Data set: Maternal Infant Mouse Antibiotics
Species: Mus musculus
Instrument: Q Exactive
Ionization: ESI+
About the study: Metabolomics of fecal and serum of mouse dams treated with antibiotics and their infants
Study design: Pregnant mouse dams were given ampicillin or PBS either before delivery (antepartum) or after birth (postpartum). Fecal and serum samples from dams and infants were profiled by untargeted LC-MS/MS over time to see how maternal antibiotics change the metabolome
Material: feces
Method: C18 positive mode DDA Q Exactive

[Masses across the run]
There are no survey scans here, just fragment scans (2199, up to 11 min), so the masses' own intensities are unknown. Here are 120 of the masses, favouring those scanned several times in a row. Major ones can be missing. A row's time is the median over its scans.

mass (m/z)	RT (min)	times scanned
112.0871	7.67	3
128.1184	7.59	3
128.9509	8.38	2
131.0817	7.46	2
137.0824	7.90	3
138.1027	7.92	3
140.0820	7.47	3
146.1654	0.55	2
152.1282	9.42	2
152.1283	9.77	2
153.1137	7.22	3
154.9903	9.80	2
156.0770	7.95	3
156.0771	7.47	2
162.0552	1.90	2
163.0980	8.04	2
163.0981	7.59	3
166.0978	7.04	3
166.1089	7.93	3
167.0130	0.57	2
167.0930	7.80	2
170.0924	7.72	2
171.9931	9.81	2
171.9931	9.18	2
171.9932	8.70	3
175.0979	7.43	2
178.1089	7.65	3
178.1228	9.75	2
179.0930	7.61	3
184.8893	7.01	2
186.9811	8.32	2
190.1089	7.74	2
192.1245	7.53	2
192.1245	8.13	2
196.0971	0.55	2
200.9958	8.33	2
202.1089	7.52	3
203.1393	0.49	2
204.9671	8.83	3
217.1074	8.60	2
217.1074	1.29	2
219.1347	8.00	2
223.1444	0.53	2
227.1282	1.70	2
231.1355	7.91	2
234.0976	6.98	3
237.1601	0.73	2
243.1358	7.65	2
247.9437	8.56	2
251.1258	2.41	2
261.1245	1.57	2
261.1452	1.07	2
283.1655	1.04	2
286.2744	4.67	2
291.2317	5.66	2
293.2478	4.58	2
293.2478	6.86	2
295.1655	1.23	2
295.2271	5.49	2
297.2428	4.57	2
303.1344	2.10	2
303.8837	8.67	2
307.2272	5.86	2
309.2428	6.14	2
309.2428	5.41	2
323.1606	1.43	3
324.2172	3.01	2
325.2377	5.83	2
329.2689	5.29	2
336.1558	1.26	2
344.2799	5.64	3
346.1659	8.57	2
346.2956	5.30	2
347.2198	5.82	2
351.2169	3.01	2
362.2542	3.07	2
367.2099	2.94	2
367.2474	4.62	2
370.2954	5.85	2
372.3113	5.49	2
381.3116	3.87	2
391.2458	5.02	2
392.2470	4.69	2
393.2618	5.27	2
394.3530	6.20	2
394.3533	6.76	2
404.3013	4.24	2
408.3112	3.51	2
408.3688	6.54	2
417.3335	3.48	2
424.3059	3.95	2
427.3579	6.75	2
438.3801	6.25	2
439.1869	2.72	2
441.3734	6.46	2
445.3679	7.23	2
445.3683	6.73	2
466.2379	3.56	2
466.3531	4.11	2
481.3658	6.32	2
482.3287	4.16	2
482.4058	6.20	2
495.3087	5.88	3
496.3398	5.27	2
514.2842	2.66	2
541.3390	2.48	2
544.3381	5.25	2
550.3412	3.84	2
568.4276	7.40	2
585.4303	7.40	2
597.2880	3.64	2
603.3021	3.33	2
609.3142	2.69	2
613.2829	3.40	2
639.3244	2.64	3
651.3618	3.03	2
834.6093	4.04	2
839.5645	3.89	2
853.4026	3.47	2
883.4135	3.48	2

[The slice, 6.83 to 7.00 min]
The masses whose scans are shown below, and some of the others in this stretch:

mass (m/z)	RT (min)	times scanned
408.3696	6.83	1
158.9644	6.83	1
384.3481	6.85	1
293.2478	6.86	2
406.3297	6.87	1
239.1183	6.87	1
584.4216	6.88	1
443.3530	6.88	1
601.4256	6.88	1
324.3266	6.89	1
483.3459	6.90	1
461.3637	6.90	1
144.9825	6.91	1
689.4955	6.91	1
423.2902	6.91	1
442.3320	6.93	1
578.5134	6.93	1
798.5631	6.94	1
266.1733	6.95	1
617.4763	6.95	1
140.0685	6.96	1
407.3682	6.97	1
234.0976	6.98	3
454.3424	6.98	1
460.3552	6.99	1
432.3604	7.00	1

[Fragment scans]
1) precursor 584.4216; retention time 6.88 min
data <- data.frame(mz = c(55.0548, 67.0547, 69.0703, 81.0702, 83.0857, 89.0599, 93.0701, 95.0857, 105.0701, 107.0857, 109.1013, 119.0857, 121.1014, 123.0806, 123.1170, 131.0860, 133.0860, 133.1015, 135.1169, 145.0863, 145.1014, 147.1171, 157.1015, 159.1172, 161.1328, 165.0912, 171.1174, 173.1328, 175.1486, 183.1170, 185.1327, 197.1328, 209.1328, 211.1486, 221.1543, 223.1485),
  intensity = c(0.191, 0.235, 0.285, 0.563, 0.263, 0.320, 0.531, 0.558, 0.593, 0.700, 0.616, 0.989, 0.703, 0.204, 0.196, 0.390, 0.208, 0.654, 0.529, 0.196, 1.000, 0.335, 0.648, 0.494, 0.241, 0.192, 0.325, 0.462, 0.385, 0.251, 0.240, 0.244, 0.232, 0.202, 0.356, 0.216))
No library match. No formula scored well. Low-mass fragments fit 173.1328 C13H17+, 171.1174 C13H15+, 161.1328 C12H17+, 159.1172 C12H15+, 157.1015 C12H13+, 147.1171 C11H15+, 145.1014 C11H13+, 145.0863 C7H13O3+, 135.1169 C10H15+, 133.1015 C10H13+, 133.0860 C6H13O3+, 131.0860 C10H11+, 123.1170 C9H15+, 123.0806 C8H11O+, 119.0857 C9H11+, 109.1013 C8H13+, 107.0857 C8H11+, 105.0701 C8H9+, 95.0857 C7H11+, 93.0701 C7H9+, 89.0599 C4H9O2+, 83.0857 C6H11+, 81.0702 C6H9+, 69.0703 C5H9+, 67.0547 C5H7+, 55.0548 C4H7+. Possible markers: 133.0860 (polyethylene glycol unit), 89.0599 (polyethylene glycol unit).

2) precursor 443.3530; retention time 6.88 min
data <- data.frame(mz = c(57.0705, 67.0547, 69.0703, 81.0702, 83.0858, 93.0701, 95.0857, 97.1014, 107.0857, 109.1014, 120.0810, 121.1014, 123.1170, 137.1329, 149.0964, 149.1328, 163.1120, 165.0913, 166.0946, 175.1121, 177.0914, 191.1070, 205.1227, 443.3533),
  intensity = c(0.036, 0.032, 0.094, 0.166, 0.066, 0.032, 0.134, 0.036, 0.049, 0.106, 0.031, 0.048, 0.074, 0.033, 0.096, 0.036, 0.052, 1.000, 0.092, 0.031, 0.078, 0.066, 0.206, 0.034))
The ion is C29H47O3+. Confidence 1.00. Likely class: Prenol lipids.
Fragment ions:
- 443.3533 C29H47O3+ (precursor)
- 205.1227 C13H17O2+
- 191.1070 C12H15O2+
- 177.0914 C11H13O2+
- 165.0913 C10H13O2+
- 163.1120 C11H15O+
- 149.0964 C10H13O+
- 123.1170 C9H15+
- 109.1014 C8H13+
- 107.0857 C8H11+
- 95.0857 C7H11+
- 83.0858 C6H11+
- 81.0702 C6H9+
- 69.0703 C5H9+
Candidates, with the chance of each:
- 0.07 13'-carboxy-alpha-tocopherol, Cc1c(C)c2c(c(C)c1O)CCC(C)(CCCC(C)CCCC(C)CCCC(C)C(=O)O)O2 as [M+H-H2O]+
- 0.03 CC(C=O)=CCCC(C)CCCC(C)CCCC1(C)CCc2c(C)c(O)c(C)c(C)c2O1 as [M+H]+ (in silico)
- 0.90 not listed

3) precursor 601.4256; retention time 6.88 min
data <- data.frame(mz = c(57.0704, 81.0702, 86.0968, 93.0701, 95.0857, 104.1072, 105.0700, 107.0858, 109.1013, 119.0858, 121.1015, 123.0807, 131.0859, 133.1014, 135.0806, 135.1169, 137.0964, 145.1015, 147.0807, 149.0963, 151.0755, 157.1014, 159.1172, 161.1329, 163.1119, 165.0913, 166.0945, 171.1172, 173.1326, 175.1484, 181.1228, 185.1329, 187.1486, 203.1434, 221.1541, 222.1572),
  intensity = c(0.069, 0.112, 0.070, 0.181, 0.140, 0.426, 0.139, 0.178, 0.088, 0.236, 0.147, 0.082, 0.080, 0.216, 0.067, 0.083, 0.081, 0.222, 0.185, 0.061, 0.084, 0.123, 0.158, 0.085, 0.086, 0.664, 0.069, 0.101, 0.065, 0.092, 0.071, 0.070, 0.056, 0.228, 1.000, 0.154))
The ion is C40H57O4+. Confidence 1.00. Likely class: Prenol lipids.
Fragment ions:
- 221.1541 C14H21O2+
- 203.1434 C14H19O+
- 187.1486 C14H19+
- 185.1329 C14H17+
- 181.1228 C11H17O2+
- 175.1484 C13H19+
- 173.1326 C13H17+
- 171.1172 C13H15+
- 165.0913 C10H13O2+
- 163.1119 C11H15O+
- 161.1329 C12H17+
- 159.1172 C12H15+
- 157.1014 C12H13+
- 151.0755 C9H11O2+
- 149.0963 C10H13O+
- 147.0807 C10H11O+
- 145.1015 C11H13+
- 137.0964 C9H13O+
- 135.1169 C10H15+
- 135.0806 C9H11O+
- 133.1014 C10H13+
- 131.0859 C10H11+
- 123.0807 C8H11O+
- 119.0858 C9H11+
- 109.1013 C8H13+
- 107.0858 C8H11+
- 105.0700 C8H9+
- 95.0857 C7H11+
- 93.0701 C7H9+
- 81.0702 C6H9+
- 57.0704 C4H9+

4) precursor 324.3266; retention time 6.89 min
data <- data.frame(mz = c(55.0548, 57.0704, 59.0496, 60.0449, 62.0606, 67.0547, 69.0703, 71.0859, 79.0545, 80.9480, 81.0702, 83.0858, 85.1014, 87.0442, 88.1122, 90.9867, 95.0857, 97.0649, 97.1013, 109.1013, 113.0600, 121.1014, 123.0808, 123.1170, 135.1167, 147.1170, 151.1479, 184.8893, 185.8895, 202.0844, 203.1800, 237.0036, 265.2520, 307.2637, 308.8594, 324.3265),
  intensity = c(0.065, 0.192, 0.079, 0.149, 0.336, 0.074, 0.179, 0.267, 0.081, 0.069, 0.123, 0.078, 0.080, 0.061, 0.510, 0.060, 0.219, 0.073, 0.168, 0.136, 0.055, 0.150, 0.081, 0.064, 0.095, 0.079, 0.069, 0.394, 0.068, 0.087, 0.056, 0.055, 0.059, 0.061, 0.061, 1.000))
Best ion formula, uncertain: C21H42NO+. Confidence 0.86.
Fragment ions:
- 324.3265 C21H42NO+ (precursor)
- 265.2520 C18H33O+ (loss of C3H9N)
- 151.1479 C11H19+
- 147.1170 C11H15+
- 135.1167 C10H15+
- 123.1170 C9H15+
- 123.0808 C8H11O+
- 109.1013 C8H13+
- 97.1013 C7H13+
- 97.0649 C6H9O+
- 95.0857 C7H11+
- 88.1122 C5H14N+
- 85.1014 C6H13+
- 83.0858 C6H11+
- 81.0702 C6H9+
- 79.0545 C6H7+
- 71.0859 C5H11+
- 69.0703 C5H9+
- 67.0547 C5H7+
- 62.0606 C2H8NO+
- 60.0449 C2H6NO+
- 59.0496 C3H7O+
- 57.0704 C4H9+
- 55.0548 C4H7+

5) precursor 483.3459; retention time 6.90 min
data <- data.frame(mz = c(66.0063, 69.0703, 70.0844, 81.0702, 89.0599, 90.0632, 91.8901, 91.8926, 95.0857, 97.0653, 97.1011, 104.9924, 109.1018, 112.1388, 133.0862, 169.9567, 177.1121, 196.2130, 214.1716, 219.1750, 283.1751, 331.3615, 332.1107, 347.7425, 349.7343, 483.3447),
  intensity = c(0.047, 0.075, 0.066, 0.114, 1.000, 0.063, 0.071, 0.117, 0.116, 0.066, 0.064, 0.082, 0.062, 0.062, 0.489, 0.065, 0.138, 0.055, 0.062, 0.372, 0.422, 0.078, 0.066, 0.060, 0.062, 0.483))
Best ion formula, uncertain: C29H48NaO4+. Confidence 0.88. Likely class: Prenol lipids. This ion alone may not settle the call.
Fragment ions:
- 483.3447 C29H48NaO4+ (precursor)
- 219.1750 C15H23O+
- 109.1018 C8H13+
- 97.1011 C7H13+
- 97.0653 C6H9O+
- 95.0857 C7H11+
- 81.0702 C6H9+
- 69.0703 C5H9+

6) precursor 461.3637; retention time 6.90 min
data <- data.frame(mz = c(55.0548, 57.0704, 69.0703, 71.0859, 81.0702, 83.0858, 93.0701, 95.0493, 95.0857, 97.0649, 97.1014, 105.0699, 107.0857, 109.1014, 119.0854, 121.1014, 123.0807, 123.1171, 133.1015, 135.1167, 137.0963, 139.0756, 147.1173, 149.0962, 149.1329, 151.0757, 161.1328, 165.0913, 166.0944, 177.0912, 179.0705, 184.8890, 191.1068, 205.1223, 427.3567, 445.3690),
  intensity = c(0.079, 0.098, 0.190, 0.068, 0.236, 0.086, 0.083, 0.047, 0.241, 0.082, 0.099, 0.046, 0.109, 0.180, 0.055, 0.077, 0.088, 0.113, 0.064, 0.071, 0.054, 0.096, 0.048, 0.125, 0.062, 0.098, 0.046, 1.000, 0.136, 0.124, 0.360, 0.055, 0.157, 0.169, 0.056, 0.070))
The ion is C29H49O4+. Confidence 0.98. Likely class: Prenol lipids.
Fragment ions:
- 205.1223 C13H17O2+
- 191.1068 C12H15O2+
- 179.0705 C10H11O3+
- 177.0912 C11H13O2+
- 165.0913 C10H13O2+
- 161.1328 C12H17+
- 151.0757 C9H11O2+
- 149.1329 C11H17+
- 149.0962 C10H13O+
- 147.1173 C11H15+
- 139.0756 C8H11O2+
- 137.0963 C9H13O+
- 135.1167 C10H15+
- 133.1015 C10H13+
- 123.1171 C9H15+
- 123.0807 C8H11O+
- 119.0854 C9H11+
- 109.1014 C8H13+
- 107.0857 C8H11+
- 105.0699 C8H9+
- 97.1014 C7H13+
- 97.0649 C6H9O+
- 95.0857 C7H11+
- 95.0493 C6H7O+
- 93.0701 C7H9+
- 83.0858 C6H11+
- 81.0702 C6H9+
- 71.0859 C5H11+
- 69.0703 C5H9+
- 57.0704 C4H9+
- 55.0548 C4H7+
Candidates for C29H48O4 [M+H]+, with the chance of each:
- 0.17 13'-carboxy-alpha-tocopherol, Cc1c(C)c2c(c(C)c1O)CCC(C)(CCCC(C)CCCC(C)CCCC(C)C(=O)O)O2
- 0.03 Cc1c(C)c2c(c(C=O)c1O)CCC(C)(CCCC(C)CCCC(C)CCCC(C)CO)O2 (in silico)
- 0.80 not listed

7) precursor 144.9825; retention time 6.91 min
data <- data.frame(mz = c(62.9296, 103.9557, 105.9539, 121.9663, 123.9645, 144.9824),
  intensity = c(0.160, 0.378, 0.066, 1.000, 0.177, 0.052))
Likely inorganic or metal-containing ion. Confidence 0.80.

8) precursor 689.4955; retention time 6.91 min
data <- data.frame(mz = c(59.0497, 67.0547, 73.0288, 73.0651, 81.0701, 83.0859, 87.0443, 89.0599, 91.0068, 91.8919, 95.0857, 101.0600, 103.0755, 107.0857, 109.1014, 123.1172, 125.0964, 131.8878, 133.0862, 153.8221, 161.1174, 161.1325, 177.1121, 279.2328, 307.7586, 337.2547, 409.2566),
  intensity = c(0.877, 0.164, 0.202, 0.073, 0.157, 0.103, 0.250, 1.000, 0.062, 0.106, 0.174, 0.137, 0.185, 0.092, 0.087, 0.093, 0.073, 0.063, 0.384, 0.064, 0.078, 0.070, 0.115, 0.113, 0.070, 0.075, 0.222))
Best ion formula, uncertain: C39H70NaO8+. Confidence 0.50.
Fragment ions:
- 409.2566 C21H38NaO6+
- 279.2328 C18H31O2+
- 161.1325 C12H17+
- 161.1174 C8H17O3+
- 125.0964 C8H13O+
- 123.1172 C9H15+
- 109.1014 C8H13+
- 107.0857 C8H11+
- 103.0755 C5H11O2+
- 101.0600 C5H9O2+
- 95.0857 C7H11+
- 87.0443 C4H7O2+
- 83.0859 C6H11+
- 81.0701 C6H9+
- 73.0651 C4H9O+
- 73.0288 C3H5O2+
- 67.0547 C5H7+
- 59.0497 C3H7O+

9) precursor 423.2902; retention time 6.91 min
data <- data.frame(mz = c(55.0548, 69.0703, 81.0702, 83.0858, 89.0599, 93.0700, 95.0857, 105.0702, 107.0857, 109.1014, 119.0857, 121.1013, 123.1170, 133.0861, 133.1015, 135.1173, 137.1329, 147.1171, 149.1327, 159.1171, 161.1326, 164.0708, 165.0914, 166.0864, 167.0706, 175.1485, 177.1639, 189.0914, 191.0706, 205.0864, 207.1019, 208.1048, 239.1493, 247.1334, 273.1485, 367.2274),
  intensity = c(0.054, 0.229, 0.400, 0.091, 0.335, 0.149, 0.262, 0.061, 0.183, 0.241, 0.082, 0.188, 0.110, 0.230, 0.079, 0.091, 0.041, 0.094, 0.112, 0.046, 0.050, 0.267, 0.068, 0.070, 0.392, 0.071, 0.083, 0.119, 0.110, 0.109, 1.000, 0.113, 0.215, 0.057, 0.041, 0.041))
Best ion formula, uncertain: C28H39O3+. Confidence 0.54.
Fragment ions:
- 367.2274 C24H31O3+ (loss of C4H8)
- 273.1485 C17H21O3+
- 247.1334 C15H19O3+
- 207.1019 C12H15O3+
- 205.0864 C12H13O3+
- 191.0706 C11H11O3+
- 189.0914 C12H13O2+
- 177.1639 C13H21+
- 175.1485 C13H19+
- 167.0706 C9H11O3+
- 165.0914 C10H13O2+
- 161.1326 C12H17+
- 159.1171 C12H15+
- 149.1327 C11H17+
- 147.1171 C11H15+
- 137.1329 C10H17+
- 135.1173 C10H15+
- 133.1015 C10H13+
- 123.1170 C9H15+
- 119.0857 C9H11+
- 109.1014 C8H13+
- 107.0857 C8H11+
- 105.0702 C8H9+
- 95.0857 C7H11+
- 93.0700 C7H9+
- 83.0858 C6H11+
- 81.0702 C6H9+
- 69.0703 C5H9+
- 55.0548 C4H7+

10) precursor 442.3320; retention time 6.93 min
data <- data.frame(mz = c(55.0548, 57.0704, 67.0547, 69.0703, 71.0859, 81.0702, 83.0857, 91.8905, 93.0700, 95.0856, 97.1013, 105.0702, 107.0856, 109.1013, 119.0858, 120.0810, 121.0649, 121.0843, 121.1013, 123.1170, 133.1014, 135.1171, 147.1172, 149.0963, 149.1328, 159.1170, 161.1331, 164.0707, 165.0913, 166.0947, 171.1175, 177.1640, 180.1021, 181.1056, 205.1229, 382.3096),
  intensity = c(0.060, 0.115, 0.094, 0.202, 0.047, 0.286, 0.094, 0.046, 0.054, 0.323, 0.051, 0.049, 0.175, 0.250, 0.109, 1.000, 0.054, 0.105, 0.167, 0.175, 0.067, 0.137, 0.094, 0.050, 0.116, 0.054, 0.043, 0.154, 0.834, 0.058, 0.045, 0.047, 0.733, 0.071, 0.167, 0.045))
Likely formula C28H43NO3 ([M+H]+, ion C28H44NO3+). Confidence 0.95. Likely class: Carboxylic acids and derivatives.
Fragment ions:
- 205.1229 C13H17O2+
- 180.1021 C10H14NO2+
- 177.1640 C13H21+
- 171.1175 C13H15+
- 165.0913 C10H13O2+
- 164.0707 C9H10NO2+
- 161.1331 C12H17+
- 159.1170 C12H15+
- 149.1328 C11H17+
- 149.0963 C10H13O+
- 147.1172 C11H15+
- 135.1171 C10H15+
- 133.1014 C10H13+
- 123.1170 C9H15+
- 121.0649 C8H9O+
- 120.0810 C8H10N+
- 119.0858 C9H11+
- 109.1013 C8H13+
- 107.0856 C8H11+
- 105.0702 C8H9+
- 97.1013 C7H13+
- 95.0856 C7H11+
- 93.0700 C7H9+
- 83.0857 C6H11+
- 81.0702 C6H9+
- 71.0859 C5H11+
- 69.0703 C5H9+
- 67.0547 C5H7+
- 57.0704 C4H9+
- 55.0548 C4H7+

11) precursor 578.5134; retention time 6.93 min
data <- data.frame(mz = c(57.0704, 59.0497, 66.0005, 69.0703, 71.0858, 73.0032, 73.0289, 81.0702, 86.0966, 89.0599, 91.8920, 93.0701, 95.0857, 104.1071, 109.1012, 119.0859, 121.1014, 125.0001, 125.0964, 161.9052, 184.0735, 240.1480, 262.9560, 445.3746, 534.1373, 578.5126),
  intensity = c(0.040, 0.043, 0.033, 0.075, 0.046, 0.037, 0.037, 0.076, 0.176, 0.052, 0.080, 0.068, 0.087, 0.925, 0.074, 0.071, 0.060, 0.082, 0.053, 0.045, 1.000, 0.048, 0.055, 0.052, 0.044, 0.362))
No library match. No formula scored well. Low-mass fragments fit 125.0964 C8H13O+, 119.0859 C9H11+, 109.1012 C8H13+, 104.1071 C5H14NO+, 95.0857 C7H11+, 93.0701 C7H9+, 89.0599 C4H9O2+, 86.0966 C5H12N+, 81.0702 C6H9+, 69.0703 C5H9+. Possible markers: 104.1071 (choline).

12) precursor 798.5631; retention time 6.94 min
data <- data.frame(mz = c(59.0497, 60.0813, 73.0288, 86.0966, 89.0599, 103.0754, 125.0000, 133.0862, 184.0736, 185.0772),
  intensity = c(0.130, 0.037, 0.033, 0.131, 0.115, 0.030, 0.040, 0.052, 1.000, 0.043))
Lipid PC 36:4;O (C44H80NO9P, [M+H]+); chains and positions are not fixed. Confidence 0.91.
Fragment ions:
- 184.0736 C5H15NO4P+
- 86.0966 C5H12N+
- 59.0497 C3H7O+

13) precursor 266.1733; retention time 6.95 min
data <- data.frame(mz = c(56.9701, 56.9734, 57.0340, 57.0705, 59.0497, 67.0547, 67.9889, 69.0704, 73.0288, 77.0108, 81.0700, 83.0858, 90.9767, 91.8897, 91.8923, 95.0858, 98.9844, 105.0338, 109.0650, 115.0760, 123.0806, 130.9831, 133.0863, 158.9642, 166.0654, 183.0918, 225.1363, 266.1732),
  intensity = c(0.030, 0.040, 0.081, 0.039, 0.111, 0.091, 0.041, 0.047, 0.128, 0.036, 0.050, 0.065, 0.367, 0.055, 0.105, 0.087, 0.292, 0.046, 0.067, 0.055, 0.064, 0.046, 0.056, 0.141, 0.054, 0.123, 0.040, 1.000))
Best ion formula, uncertain: C13H25NNaO3+. This ion alone may not settle the call. Confidence 0.80.
Fragment ions:
- 266.1732 C13H25NNaO3+ (precursor)
- 123.0806 C8H11O+
- 115.0760 C6H11O2+
- 109.0650 C7H9O+
- 105.0338 C7H5O+
- 95.0858 C7H11+
- 83.0858 C6H11+
- 81.0700 C6H9+
- 73.0288 C3H5O2+
- 69.0704 C5H9+
- 67.9889 C3O2+•
- 67.0547 C5H7+
- 59.0497 C3H7O+
- 57.0705 C4H9+
- 57.0340 C3H5O+

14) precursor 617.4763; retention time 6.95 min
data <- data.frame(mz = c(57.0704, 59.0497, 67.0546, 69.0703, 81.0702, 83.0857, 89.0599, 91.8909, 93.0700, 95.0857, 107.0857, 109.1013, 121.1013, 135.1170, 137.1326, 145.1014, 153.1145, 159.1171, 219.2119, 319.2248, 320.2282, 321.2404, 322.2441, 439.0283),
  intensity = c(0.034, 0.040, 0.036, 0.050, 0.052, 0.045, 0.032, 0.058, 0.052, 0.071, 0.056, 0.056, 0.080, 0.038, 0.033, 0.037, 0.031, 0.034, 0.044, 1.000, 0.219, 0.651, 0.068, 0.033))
Likely formula C36H66O6 ([M+Na]+, ion C36H66NaO6+). Confidence 0.74.
Fragment ions:
- 321.2404 C18H34NaO3+
- 319.2248 C18H32NaO3+
- 219.2119 C16H27+
- 109.1013 C8H13+
- 107.0857 C8H11+
- 95.0857 C7H11+
- 93.0700 C7H9+
- 83.0857 C6H11+
- 81.0702 C6H9+
- 69.0703 C5H9+
- 59.0497 C3H7O+

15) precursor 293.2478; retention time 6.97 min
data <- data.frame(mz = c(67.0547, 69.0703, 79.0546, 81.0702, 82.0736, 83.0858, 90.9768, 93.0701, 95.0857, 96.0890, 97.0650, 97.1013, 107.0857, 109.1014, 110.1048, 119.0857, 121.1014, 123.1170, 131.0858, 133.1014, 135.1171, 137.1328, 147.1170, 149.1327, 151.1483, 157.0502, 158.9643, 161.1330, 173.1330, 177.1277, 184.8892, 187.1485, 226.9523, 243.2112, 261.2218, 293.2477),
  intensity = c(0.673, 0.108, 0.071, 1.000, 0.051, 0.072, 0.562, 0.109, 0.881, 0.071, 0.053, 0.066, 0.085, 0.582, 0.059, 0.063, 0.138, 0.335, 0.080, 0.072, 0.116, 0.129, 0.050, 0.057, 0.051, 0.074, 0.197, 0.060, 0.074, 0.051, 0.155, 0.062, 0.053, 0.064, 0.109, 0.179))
A weak lead: FA 18:3 methyl ester, C19H32O2, [M+H]+. Confidence 0.82.
Fragment ions:
- 293.2477 C19H33O2+ (precursor)
- 261.2218 C18H29O+ (loss of CH4O)
- 243.2112 C18H27+
- 177.1277 C12H17O+
- 161.1330 C12H17+
- 151.1483 C11H19+
- 149.1327 C11H17+
- 147.1170 C11H15+
- 137.1328 C10H17+
- 135.1171 C10H15+
- 133.1014 C10H13+
- 131.0858 C10H11+
- 123.1170 C9H15+
- 119.0857 C9H11+
- 109.1014 C8H13+
- 107.0857 C8H11+
- 97.1013 C7H13+
- 97.0650 C6H9O+
- 95.0857 C7H11+
- 93.0701 C7H9+
- 83.0858 C6H11+
- 81.0702 C6H9+
- 79.0546 C6H7+
- 69.0703 C5H9+
- 67.0547 C5H7+

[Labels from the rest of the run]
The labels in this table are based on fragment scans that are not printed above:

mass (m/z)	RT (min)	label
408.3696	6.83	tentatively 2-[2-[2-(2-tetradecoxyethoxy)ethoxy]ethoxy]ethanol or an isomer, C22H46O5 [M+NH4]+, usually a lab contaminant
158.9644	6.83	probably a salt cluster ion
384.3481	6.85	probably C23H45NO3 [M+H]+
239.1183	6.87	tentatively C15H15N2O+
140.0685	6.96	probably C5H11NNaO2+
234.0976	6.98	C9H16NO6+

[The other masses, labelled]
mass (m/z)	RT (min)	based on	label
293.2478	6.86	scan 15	tentatively FA 18:3 methyl ester, C19H32O2 [M+H]+
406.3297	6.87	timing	probably [M+Na]+ of the molecule that gives 384.3481 (C23H45NO3)
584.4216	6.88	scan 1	not assigned
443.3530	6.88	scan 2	C29H47O3+
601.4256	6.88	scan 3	C40H57O4+
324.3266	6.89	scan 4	tentatively C21H42NO+
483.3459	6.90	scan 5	tentatively C29H48NaO4+
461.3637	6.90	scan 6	C29H49O4+
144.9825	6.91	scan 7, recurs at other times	probably an inorganic or metal-containing ion (perhaps background, or a peak's tail)
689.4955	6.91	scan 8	tentatively C39H70NaO8+
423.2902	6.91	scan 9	tentatively C28H39O3+
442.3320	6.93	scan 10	probably C28H43NO3 [M+H]+
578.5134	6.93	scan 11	not assigned
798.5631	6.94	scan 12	PC 36:4;O, C44H80NO9P [M+H]+
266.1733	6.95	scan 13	tentatively C13H25NNaO3+
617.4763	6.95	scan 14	probably C36H66O6 [M+Na]+
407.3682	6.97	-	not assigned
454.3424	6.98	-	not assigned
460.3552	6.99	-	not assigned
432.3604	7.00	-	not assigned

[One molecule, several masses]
- At 6.85 min, 2 masses probably come from one molecule, C23H45NO3: 384.3481 [M+H]+ and 406.3297 [M+Na]+.